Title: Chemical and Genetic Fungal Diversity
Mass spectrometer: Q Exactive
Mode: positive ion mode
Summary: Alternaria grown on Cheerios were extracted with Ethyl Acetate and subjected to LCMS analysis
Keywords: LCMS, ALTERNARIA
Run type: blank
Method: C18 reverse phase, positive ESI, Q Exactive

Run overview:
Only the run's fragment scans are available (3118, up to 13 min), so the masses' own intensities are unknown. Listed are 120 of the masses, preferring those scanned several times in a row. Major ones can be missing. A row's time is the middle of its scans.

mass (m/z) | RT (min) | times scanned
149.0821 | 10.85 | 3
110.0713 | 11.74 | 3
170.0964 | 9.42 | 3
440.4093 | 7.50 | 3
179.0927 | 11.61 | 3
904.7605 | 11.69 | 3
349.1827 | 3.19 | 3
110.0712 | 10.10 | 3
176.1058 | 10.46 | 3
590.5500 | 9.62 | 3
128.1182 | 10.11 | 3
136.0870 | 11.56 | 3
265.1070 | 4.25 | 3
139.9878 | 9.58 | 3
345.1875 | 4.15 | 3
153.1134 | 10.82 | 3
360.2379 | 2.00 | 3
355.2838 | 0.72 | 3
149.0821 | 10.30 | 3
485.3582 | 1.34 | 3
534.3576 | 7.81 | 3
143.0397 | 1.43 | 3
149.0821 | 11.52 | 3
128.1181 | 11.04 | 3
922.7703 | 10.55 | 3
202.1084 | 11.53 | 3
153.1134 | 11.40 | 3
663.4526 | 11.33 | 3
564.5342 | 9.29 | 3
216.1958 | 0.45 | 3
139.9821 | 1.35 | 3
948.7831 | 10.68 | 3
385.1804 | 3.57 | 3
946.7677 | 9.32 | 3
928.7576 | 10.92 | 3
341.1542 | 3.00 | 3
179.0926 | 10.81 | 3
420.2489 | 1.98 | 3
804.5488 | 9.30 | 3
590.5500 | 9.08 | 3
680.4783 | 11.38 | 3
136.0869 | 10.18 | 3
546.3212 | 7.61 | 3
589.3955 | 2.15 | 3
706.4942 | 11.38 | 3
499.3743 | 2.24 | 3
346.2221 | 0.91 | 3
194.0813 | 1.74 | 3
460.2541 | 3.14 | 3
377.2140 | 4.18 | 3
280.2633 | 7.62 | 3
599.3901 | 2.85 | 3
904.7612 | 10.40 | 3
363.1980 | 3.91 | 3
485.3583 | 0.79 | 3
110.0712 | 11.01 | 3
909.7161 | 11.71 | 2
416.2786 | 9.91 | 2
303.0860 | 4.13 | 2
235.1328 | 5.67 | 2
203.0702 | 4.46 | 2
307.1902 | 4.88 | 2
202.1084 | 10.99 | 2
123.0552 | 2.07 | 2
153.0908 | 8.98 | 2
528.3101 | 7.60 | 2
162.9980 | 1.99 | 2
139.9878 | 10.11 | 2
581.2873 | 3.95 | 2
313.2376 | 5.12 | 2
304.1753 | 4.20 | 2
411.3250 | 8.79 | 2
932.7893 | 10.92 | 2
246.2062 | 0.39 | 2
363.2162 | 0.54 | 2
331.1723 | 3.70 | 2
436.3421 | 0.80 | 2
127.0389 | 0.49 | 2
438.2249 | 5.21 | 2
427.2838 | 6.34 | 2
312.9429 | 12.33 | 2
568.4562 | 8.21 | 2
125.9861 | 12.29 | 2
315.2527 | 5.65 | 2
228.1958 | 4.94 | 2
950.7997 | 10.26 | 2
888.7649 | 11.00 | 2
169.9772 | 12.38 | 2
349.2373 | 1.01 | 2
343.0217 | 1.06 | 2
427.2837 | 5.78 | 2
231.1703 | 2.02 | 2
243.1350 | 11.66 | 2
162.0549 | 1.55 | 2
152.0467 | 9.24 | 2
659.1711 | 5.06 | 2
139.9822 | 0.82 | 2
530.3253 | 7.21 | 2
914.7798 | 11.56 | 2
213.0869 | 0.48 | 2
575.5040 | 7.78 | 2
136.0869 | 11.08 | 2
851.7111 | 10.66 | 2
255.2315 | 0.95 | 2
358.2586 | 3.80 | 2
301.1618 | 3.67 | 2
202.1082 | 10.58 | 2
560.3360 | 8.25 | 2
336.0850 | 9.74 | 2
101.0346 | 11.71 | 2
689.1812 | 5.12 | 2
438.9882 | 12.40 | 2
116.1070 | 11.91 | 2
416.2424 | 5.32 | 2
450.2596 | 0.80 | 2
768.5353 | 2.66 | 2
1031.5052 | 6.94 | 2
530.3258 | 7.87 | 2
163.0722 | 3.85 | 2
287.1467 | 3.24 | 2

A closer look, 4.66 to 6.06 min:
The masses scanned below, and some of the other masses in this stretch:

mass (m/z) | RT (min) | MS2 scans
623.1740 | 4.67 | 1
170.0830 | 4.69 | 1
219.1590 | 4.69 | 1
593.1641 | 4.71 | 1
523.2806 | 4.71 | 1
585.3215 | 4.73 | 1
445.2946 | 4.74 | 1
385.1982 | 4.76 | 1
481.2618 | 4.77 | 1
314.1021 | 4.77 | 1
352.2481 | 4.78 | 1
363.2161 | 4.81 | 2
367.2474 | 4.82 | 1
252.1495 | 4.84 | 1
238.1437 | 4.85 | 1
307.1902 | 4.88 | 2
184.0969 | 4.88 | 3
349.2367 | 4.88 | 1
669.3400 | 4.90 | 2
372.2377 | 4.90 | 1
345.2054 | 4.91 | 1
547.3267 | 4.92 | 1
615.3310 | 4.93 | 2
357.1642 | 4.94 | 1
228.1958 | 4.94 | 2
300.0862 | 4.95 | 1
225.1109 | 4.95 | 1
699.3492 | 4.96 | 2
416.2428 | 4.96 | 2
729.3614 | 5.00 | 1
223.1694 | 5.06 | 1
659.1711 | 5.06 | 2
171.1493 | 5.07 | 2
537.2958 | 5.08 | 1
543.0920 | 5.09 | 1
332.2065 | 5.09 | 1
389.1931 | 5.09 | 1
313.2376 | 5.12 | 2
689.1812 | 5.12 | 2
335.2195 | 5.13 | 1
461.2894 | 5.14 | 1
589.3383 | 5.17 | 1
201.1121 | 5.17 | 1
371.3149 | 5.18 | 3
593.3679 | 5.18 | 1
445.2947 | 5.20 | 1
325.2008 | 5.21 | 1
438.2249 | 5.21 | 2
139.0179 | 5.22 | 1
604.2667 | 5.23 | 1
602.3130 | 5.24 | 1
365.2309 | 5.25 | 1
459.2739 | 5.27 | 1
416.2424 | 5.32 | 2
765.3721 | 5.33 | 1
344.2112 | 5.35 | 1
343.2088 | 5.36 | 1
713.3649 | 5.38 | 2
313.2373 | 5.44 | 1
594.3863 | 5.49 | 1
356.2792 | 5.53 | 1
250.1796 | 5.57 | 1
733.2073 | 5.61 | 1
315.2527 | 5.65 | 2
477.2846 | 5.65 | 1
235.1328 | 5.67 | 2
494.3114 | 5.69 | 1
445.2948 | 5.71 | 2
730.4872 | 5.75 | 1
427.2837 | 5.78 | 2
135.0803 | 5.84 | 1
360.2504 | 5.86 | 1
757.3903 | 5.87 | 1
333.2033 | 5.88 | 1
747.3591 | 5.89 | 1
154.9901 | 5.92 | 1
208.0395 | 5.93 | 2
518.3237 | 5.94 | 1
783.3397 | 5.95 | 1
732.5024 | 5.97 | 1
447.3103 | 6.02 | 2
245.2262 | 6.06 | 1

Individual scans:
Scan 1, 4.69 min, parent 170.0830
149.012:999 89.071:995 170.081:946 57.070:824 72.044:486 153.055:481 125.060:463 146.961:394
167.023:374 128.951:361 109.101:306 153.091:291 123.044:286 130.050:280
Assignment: By mass alone: 153.055 C8H9O3+, 130.050 C5H8NO3+, 125.060 C7H9O2+, 123.044 C7H7O2+, 72.044 C3H6NO+, 57.070 C4H9+.

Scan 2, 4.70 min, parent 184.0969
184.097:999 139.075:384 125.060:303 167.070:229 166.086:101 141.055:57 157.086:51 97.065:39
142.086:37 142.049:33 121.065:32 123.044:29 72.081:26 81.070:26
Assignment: Ion C9H14NO3+, likely [M+H]+ of C9H13NO3; structure open. Confidence 0.92.
Annotated peaks:
  m/z 184.097 C9H14NO3+ precursor
  m/z 167.070 C9H11O3+ (loss of NH3)
  m/z 166.086 C9H12NO2+ (loss of H2O)
  m/z 157.086 C8H13O3+ (loss of HCN)
  m/z 142.086 C7H12NO2+ (loss of C2H2O)
  m/z 142.049 C6H8NO3+ (loss of C3H6)
  m/z 141.055 C7H9O3+ (loss of C2H5N)
  m/z 139.075 C8H11O2+ (loss of CH3NO)
  m/z 125.060 C7H9O2+ (loss of C2H5NO)
  m/z 123.044 C7H7O2+ (loss of C2H7NO)
  m/z 121.065 C8H9O+ (loss of CH5NO2)
  m/z 97.065 C6H9O+ (loss of C3H5NO2)
  m/z 81.070 C6H9+
  m/z 72.081 C4H10N+
Structure candidates for C9H13NO3 [M+H]+, most likely first:
  3-Aipta, CC(=O)C1=C(O)C(C(C)C)NC1=O: 15%
  other: 85%

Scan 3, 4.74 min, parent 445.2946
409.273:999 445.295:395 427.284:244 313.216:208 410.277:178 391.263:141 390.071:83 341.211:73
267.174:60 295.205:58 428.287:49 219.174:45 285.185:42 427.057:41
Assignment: The ion is C27H41O5+. Confidence 1.00.
Annotated peaks:
  m/z 445.295 C27H41O5+ precursor
  m/z 427.284 C27H39O4+ (loss of H2O)
  m/z 409.273 C27H37O3+ (loss of 2 H2O)
  m/z 391.263 C27H35O2+ (loss of 3 H2O)
  m/z 341.211 C22H29O3+
  m/z 313.216 C21H29O2+
  m/z 295.205 C21H27O+
  m/z 285.185 C19H25O2+
  m/z 267.174 C19H23O+
  m/z 219.174 C15H23O+

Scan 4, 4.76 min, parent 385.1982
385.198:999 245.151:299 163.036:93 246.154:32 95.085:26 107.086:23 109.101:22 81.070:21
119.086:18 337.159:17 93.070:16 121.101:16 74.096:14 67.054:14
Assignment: Ion C21H30NaO5+, likely [M+Na]+ of C21H30O5; structure open. Confidence 0.94.
Annotated peaks:
  m/z 385.198 C21H30NaO5+ precursor
  m/z 245.151 C14H22NaO2+
  m/z 163.036 C7H8NaO3+
  m/z 121.101 C9H13+
  m/z 119.086 C9H11+
  m/z 109.101 C8H13+
  m/z 107.086 C8H11+
  m/z 95.085 C7H11+
  m/z 93.070 C7H9+
  m/z 81.070 C6H9+
  m/z 67.054 C5H7+

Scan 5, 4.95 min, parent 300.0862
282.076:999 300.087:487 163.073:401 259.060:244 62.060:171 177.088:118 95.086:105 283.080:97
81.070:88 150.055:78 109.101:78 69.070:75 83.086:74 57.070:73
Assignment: Tentative composition C16H14NO5+. Confidence 0.55.
Annotated peaks:
  m/z 300.087 C16H14NO5+ precursor
  m/z 282.076 C16H12NO4+ (loss of H2O)
  m/z 259.060 C14H11O5+ (loss of C2H3N)
  m/z 150.055 C8H8NO2+
  m/z 81.070 C6H9+

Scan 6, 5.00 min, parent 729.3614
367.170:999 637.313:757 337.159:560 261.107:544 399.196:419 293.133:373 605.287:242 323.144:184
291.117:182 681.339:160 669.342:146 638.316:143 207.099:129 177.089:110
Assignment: Precursor loses C2H4O2 to 669.342.

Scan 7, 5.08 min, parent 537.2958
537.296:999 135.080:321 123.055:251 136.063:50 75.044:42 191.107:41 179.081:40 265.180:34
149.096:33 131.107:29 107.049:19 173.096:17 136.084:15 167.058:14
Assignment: Tentative composition C31H41N2O6+. Confidence 0.58.
Annotated peaks:
  m/z 537.296 C31H41N2O6+ precursor
  m/z 265.180 C16H25O3+
  m/z 191.107 C12H15O2+
  m/z 179.081 C9H11N2O2+
  m/z 173.096 C12H13O+
  m/z 149.096 C10H13O+
  m/z 136.063 C7H8N2O+•
  m/z 135.080 C9H11O+
  m/z 131.107 C7H15O2+
  m/z 123.055 C6H7N2O+
  m/z 107.049 C7H7O+
  m/z 75.044 C3H7O2+

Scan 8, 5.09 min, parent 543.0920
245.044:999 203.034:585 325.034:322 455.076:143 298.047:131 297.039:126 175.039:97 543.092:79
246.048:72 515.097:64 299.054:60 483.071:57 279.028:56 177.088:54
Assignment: Ion C29H19O11+, likely [M+H]+ of C29H18O11; structure open. Confidence 0.89.
Annotated peaks:
  m/z 543.092 C29H19O11+ precursor
  m/z 515.097 C28H19O10+ (loss of CO)
  m/z 483.071 C27H15O9+ (loss of C2H4O2)
  m/z 455.076 C26H15O8+ (loss of C3H4O3)
  m/z 325.034 C17H9O7+
  m/z 299.054 C16H11O6+
  m/z 298.047 C16H10O6+•
  m/z 297.039 C16H9O6+
  m/z 245.044 C13H9O5+
  m/z 203.034 C11H7O4+
  m/z 175.039 C10H7O3+

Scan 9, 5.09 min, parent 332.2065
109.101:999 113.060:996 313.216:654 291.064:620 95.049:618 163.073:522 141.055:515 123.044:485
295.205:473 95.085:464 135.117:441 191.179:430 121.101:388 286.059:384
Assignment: Tentative composition C16H30NO6+. Confidence 0.63.
Annotated peaks:
  m/z 191.179 C14H23+
  m/z 141.055 C7H9O3+
  m/z 135.117 C10H15+
  m/z 123.044 C7H7O2+
  m/z 121.101 C9H13+
  m/z 113.060 C6H9O2+
  m/z 109.101 C8H13+
  m/z 95.085 C7H11+
  m/z 95.049 C6H7O+

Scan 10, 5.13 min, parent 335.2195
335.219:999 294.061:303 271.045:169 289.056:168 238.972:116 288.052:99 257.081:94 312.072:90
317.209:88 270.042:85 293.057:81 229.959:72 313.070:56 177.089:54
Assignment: Ion C18H32NaO4+, likely [M+Na]+ of C18H32O4; structure open.

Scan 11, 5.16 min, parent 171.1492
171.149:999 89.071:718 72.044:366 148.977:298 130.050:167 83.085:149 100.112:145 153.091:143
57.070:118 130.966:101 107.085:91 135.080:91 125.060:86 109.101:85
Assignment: Ion C9H19N2O+, likely [M+H]+ of C9H18N2O; structure open. Confidence 0.82.
Annotated peaks:
  m/z 171.149 C9H19N2O+ precursor
  m/z 109.101 C8H13+ (loss of CH6N2O)
  m/z 107.085 C8H11+
  m/z 100.112 C6H14N+ (loss of C3H5NO)
  m/z 89.071 C3H9N2O+ (loss of C6H10)
  m/z 83.085 C6H11+ (loss of C3H8N2O)
  m/z 72.044 C3H6NO+ (loss of C6H13N)
  m/z 57.070 C4H9+

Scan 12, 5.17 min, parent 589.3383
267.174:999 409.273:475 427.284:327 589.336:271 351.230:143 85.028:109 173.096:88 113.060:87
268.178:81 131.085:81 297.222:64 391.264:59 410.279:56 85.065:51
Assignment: Ion C33H49O9+, likely [M+H]+ of C33H48O9; structure open. Confidence 0.89. Likely class: Steroids and steroid derivatives.
Annotated peaks:
  m/z 589.336 C33H49O9+ precursor
  m/z 427.284 C27H39O4+
  m/z 409.273 C27H37O3+
  m/z 391.264 C27H35O2+
  m/z 351.230 C24H31O2+
  m/z 297.222 C21H29O+
  m/z 267.174 C19H23O+
  m/z 173.096 C12H13O+
  m/z 131.085 C10H11+
  m/z 113.060 C6H9O2+
  m/z 85.065 C5H9O+
  m/z 85.028 C4H5O2+

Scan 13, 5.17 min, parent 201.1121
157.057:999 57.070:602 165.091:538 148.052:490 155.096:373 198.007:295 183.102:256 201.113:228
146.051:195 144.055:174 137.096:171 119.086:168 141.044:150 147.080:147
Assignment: Ion C10H17O4+, likely [M+H]+ of C10H16O4; structure open.

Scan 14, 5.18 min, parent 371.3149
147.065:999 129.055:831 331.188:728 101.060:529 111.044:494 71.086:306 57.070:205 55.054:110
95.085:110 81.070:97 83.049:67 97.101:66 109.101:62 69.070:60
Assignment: [M+H]+ of C22H42O4, probably Di(2-ethylhexyl) adipate, CCCCC(CC)COC(=O)CCCCC(=O)OCC(CC)CCCC. Confidence 0.86. Likely class: Fatty Acyls.
Annotated peaks:
  m/z 147.065 C6H11O4+
  m/z 129.055 C6H9O3+
  m/z 111.044 C6H7O2+
  m/z 109.101 C8H13+
  m/z 101.060 C5H9O2+
  m/z 97.101 C7H13+
  m/z 95.085 C7H11+
  m/z 83.049 C5H7O+
  m/z 81.070 C6H9+
  m/z 71.086 C5H11+
  m/z 69.070 C5H9+
  m/z 57.070 C4H9+
  m/z 55.054 C4H7+
Structure candidates for C22H42O4 [M+H]+, most likely first:
  Di(2-ethylhexyl) adipate, CCCCC(CC)COC(=O)CCCCC(=O)OCC(CC)CCCC: 86%
  other: 14%

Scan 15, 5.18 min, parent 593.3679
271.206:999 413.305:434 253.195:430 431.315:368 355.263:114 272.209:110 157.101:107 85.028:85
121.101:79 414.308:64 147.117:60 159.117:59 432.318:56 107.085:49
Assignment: Tentatively CC1C2C(CC3C4CC=C5CC(O)CCC5(C)C4CCC32C)OC12CCC(C)(COC1OC(CO)C(O)C(O)C1O)O2 or a related isomer (C33H52O9, [M+H]+). Confidence 0.50. Likely class: Steroids and steroid derivatives.
Annotated peaks:
  m/z 431.315 C27H43O4+
  m/z 413.305 C27H41O3+
  m/z 355.263 C24H35O2+
  m/z 271.206 C19H27O+
  m/z 253.195 C19H25+
  m/z 159.117 C12H15+
  m/z 157.101 C12H13+
  m/z 147.117 C11H15+
  m/z 121.101 C9H13+
  m/z 107.085 C8H11+
  m/z 85.028 C4H5O2+

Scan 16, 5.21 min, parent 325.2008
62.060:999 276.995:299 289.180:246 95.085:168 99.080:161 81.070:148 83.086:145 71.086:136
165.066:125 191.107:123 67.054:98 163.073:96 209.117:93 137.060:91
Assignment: The ion is C18H29O5+. Much of the strong signal is not assigned to this ion.

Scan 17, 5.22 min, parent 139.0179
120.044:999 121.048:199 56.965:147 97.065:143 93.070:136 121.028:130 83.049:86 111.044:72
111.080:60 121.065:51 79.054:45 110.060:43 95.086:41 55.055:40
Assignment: Probably not a sample metabolite as such: calcium adduct ion, CaC4H7N2O+. This scan alone may not settle the call. Confidence 0.77.

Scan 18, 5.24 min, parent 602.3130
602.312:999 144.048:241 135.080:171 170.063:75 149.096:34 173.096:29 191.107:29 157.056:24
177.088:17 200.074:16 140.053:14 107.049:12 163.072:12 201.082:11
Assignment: By mass alone: 149.096 C10H13O+, 135.080 C9H11O+, 107.049 C7H7O+.

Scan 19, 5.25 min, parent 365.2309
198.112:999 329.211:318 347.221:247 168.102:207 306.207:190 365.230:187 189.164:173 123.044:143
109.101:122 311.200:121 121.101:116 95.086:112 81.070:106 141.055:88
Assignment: Ion C21H33O5+, likely [M+H]+ of C21H32O5; structure open. Confidence 0.94.
Annotated peaks:
  m/z 365.230 C21H33O5+ precursor
  m/z 347.221 C21H31O4+ (loss of H2O)
  m/z 329.211 C21H29O3+ (loss of 2 H2O)
  m/z 311.200 C21H27O2+ (loss of 3 H2O)
  m/z 189.164 C14H21+
  m/z 141.055 C7H9O3+
  m/z 123.044 C7H7O2+
  m/z 121.101 C9H13+
  m/z 109.101 C8H13+
  m/z 95.086 C7H11+
  m/z 81.070 C6H9+

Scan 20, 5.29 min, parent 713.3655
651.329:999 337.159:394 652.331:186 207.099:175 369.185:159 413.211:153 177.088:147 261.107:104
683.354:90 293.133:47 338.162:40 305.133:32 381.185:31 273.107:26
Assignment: Unassigned.

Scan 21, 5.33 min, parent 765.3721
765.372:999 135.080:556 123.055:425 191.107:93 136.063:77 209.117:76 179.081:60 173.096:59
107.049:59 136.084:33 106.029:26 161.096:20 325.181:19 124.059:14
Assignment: By mass alone: 135.080 C9H11O+, 123.055 C6H7N2O+, 107.049 C7H7O+.

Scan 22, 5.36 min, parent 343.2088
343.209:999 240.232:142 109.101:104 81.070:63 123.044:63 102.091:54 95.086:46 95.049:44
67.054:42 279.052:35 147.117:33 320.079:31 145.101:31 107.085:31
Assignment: By mass alone: 147.117 C11H15+, 145.101 C11H13+, 123.044 C7H7O2+, 109.101 C8H13+, 107.085 C8H11+, 102.091 C5H12NO+, 95.086 C7H11+, 95.049 C6H7O+, 81.070 C6H9+, 67.054 C5H7+.

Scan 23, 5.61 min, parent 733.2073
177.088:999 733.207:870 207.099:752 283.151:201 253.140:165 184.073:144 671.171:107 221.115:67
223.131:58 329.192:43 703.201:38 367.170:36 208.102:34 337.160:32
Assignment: Candidate ion formulas, none certain: C40H38NaO10S+, score 0.20.

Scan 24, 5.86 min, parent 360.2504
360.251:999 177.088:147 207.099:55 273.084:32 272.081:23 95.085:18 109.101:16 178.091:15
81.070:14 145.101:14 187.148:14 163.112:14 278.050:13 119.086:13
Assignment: Tentative composition C20H35NNaO3+. Confidence 0.50.
Annotated peaks:
  m/z 360.251 C20H35NNaO3+ precursor
  m/z 207.099 C10H16NaO3+
  m/z 187.148 C14H19+
  m/z 177.088 C9H14NaO2+
  m/z 163.112 C11H15O+
  m/z 145.101 C11H13+
  m/z 119.086 C9H11+
  m/z 109.101 C8H13+
  m/z 95.085 C7H11+
  m/z 81.070 C6H9+

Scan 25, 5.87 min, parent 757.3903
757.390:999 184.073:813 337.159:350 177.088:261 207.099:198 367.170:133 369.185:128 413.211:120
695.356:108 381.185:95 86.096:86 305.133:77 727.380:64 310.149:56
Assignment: By mass alone: 86.096 C5H12N+. Candidate ion formulas, none certain: C35H62N2NaO12S+, score 0.15.

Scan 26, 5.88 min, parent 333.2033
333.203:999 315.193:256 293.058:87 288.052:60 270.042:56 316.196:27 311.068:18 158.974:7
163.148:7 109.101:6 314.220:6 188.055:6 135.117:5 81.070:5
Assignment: Ion C18H30NaO4+, likely [M+Na]+ of C18H30O4; structure open. Confidence 0.89.
Annotated peaks:
  m/z 333.203 C18H30NaO4+ precursor
  m/z 315.193 C18H28NaO3+ (loss of H2O)

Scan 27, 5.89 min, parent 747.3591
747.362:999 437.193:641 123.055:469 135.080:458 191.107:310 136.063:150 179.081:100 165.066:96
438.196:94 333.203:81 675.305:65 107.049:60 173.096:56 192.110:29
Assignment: By mass alone: 135.080 C9H11O+, 123.055 C6H7N2O+, 107.049 C7H7O+. Candidate ion formulas, none certain: C41H55N4O5S2+, score 0.17.

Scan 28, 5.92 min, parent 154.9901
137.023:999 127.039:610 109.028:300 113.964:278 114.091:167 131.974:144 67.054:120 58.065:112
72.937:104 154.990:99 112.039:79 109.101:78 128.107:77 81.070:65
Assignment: Probably not a sample metabolite as such: iron adduct ion, FeC4H7N2O+. This scan alone may not settle the call. Confidence 0.91.

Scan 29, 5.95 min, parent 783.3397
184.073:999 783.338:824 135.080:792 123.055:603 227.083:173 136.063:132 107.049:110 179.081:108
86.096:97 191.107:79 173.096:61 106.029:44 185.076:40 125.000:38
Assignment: By mass alone: 135.080 C9H11O+, 123.055 C6H7N2O+, 107.049 C7H7O+, 86.096 C5H12N+.

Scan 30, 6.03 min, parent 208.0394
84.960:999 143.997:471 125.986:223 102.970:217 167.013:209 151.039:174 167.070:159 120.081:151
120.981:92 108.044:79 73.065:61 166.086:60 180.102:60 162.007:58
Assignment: Probably not a sample metabolite as such: calcium adduct ion, CaC7H10N3O2+. Confidence 0.63.

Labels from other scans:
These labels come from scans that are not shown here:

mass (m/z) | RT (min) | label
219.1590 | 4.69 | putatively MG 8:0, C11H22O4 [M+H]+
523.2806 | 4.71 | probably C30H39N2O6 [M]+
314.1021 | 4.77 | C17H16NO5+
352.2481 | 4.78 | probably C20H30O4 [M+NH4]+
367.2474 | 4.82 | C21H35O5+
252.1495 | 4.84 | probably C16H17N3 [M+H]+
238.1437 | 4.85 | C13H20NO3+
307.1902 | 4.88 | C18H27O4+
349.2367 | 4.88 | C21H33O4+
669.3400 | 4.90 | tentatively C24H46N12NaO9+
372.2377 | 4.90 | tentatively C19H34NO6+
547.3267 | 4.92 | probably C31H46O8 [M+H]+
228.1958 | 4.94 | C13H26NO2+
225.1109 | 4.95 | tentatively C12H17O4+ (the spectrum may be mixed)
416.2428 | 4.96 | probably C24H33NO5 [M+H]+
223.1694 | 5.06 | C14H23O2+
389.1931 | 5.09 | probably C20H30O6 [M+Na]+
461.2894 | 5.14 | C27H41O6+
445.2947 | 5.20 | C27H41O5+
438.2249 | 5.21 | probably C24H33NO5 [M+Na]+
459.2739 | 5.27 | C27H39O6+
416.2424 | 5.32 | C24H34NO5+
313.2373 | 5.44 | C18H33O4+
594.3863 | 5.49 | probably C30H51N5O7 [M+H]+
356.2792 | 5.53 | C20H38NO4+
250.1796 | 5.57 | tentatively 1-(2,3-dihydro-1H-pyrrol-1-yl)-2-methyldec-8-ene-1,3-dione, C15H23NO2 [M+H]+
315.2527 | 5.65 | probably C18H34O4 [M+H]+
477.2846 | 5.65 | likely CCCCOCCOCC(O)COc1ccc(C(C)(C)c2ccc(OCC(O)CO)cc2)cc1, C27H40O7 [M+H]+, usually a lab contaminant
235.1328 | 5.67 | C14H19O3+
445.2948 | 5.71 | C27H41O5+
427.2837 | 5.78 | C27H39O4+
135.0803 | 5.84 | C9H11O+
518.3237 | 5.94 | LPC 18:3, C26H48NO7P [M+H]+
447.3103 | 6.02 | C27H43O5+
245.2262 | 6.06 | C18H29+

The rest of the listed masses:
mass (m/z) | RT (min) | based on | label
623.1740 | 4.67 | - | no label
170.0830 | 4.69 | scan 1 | no label
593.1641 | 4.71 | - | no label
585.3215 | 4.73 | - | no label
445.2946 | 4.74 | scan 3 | C27H41O5+
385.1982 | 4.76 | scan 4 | probably C21H30O5 [M+Na]+
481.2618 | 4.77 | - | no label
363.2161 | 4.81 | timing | probably [M+H]+ of the molecule that gives 385.1982 (C21H30O5)
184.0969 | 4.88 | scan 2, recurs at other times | probably C9H13NO3 [M+H]+ (perhaps background, or a peak's tail)
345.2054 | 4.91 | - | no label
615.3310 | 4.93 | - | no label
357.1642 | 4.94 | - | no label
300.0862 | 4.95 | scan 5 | tentatively C16H14NO5+
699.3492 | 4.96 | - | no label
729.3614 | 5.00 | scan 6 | no label
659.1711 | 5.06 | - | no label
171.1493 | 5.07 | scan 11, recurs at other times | probably C9H18N2O [M+H]+ (perhaps background, or a peak's tail)
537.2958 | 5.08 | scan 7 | tentatively C31H41N2O6+
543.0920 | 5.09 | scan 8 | probably C29H18O11 [M+H]+
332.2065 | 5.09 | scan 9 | tentatively C16H30NO6+
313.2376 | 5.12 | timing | probably [M+H]+ of the molecule that gives 335.2195 (C18H32O4)
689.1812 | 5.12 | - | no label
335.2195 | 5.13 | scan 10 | probably C18H32O4 [M+Na]+
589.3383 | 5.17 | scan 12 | probably C33H48O9 [M+H]+
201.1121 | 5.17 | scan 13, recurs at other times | probably C10H16O4 [M+H]+ (perhaps background, or a peak's tail)
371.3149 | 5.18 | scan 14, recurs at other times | likely Di(2-ethylhexyl) adipate, C22H42O4 [M+H]+, usually a lab contaminant (perhaps background, or a peak's tail)
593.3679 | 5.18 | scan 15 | tentatively CC1C2C(CC3C4CC=C5CC(O)CCC5(C)C4CCC32C)OC12CCC(C)(COC1OC(CO)C(O)C(O)C1O)O2 or an isomer, C33H52O9 [M+H]+
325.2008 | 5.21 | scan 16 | probably C18H29O5+ (the spectrum may be mixed)
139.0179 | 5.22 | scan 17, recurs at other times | probably a calcium adduct ion (perhaps background, or a peak's tail)
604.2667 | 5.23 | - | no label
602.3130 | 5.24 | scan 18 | no label
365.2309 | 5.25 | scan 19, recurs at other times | probably C21H32O5 [M+H]+ (perhaps background, or a peak's tail)
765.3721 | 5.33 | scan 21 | no label
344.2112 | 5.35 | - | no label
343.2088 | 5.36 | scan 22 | no label
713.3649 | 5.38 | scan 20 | no label
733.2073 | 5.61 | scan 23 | no label
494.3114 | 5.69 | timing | probably [M+NH4]+ of the molecule that gives 477.2846 (C27H40O7), usually a lab contaminant
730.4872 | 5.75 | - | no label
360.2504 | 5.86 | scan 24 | tentatively C20H35NNaO3+
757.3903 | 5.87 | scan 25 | no label
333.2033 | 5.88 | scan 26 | probably C18H30O4 [M+Na]+
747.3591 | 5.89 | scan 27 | no label
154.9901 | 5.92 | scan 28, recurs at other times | probably an iron adduct ion (perhaps background, or a peak's tail)
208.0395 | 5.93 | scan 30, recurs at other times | probably a calcium adduct ion (perhaps background, or a peak's tail)
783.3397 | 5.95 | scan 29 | no label
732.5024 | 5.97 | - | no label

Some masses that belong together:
- At 4.76 min, 2 masses probably come from one molecule, C21H30O5: 385.1982 [M+Na]+ and 363.2161 [M+H]+.
- At 5.13 min, 2 masses probably come from one molecule, C18H32O4: 335.2195 [M+Na]+ and 313.2376 [M+H]+.
- At 5.65 min, 2 masses probably come from one molecule, likely CCCCOCCOCC(O)COc1ccc(C(C)(C)c2ccc(OCC(O)CO)cc2)cc1 (C27H40O7), usually a lab contaminant: 477.2846 [M+H]+ and 494.3114 [M+NH4]+.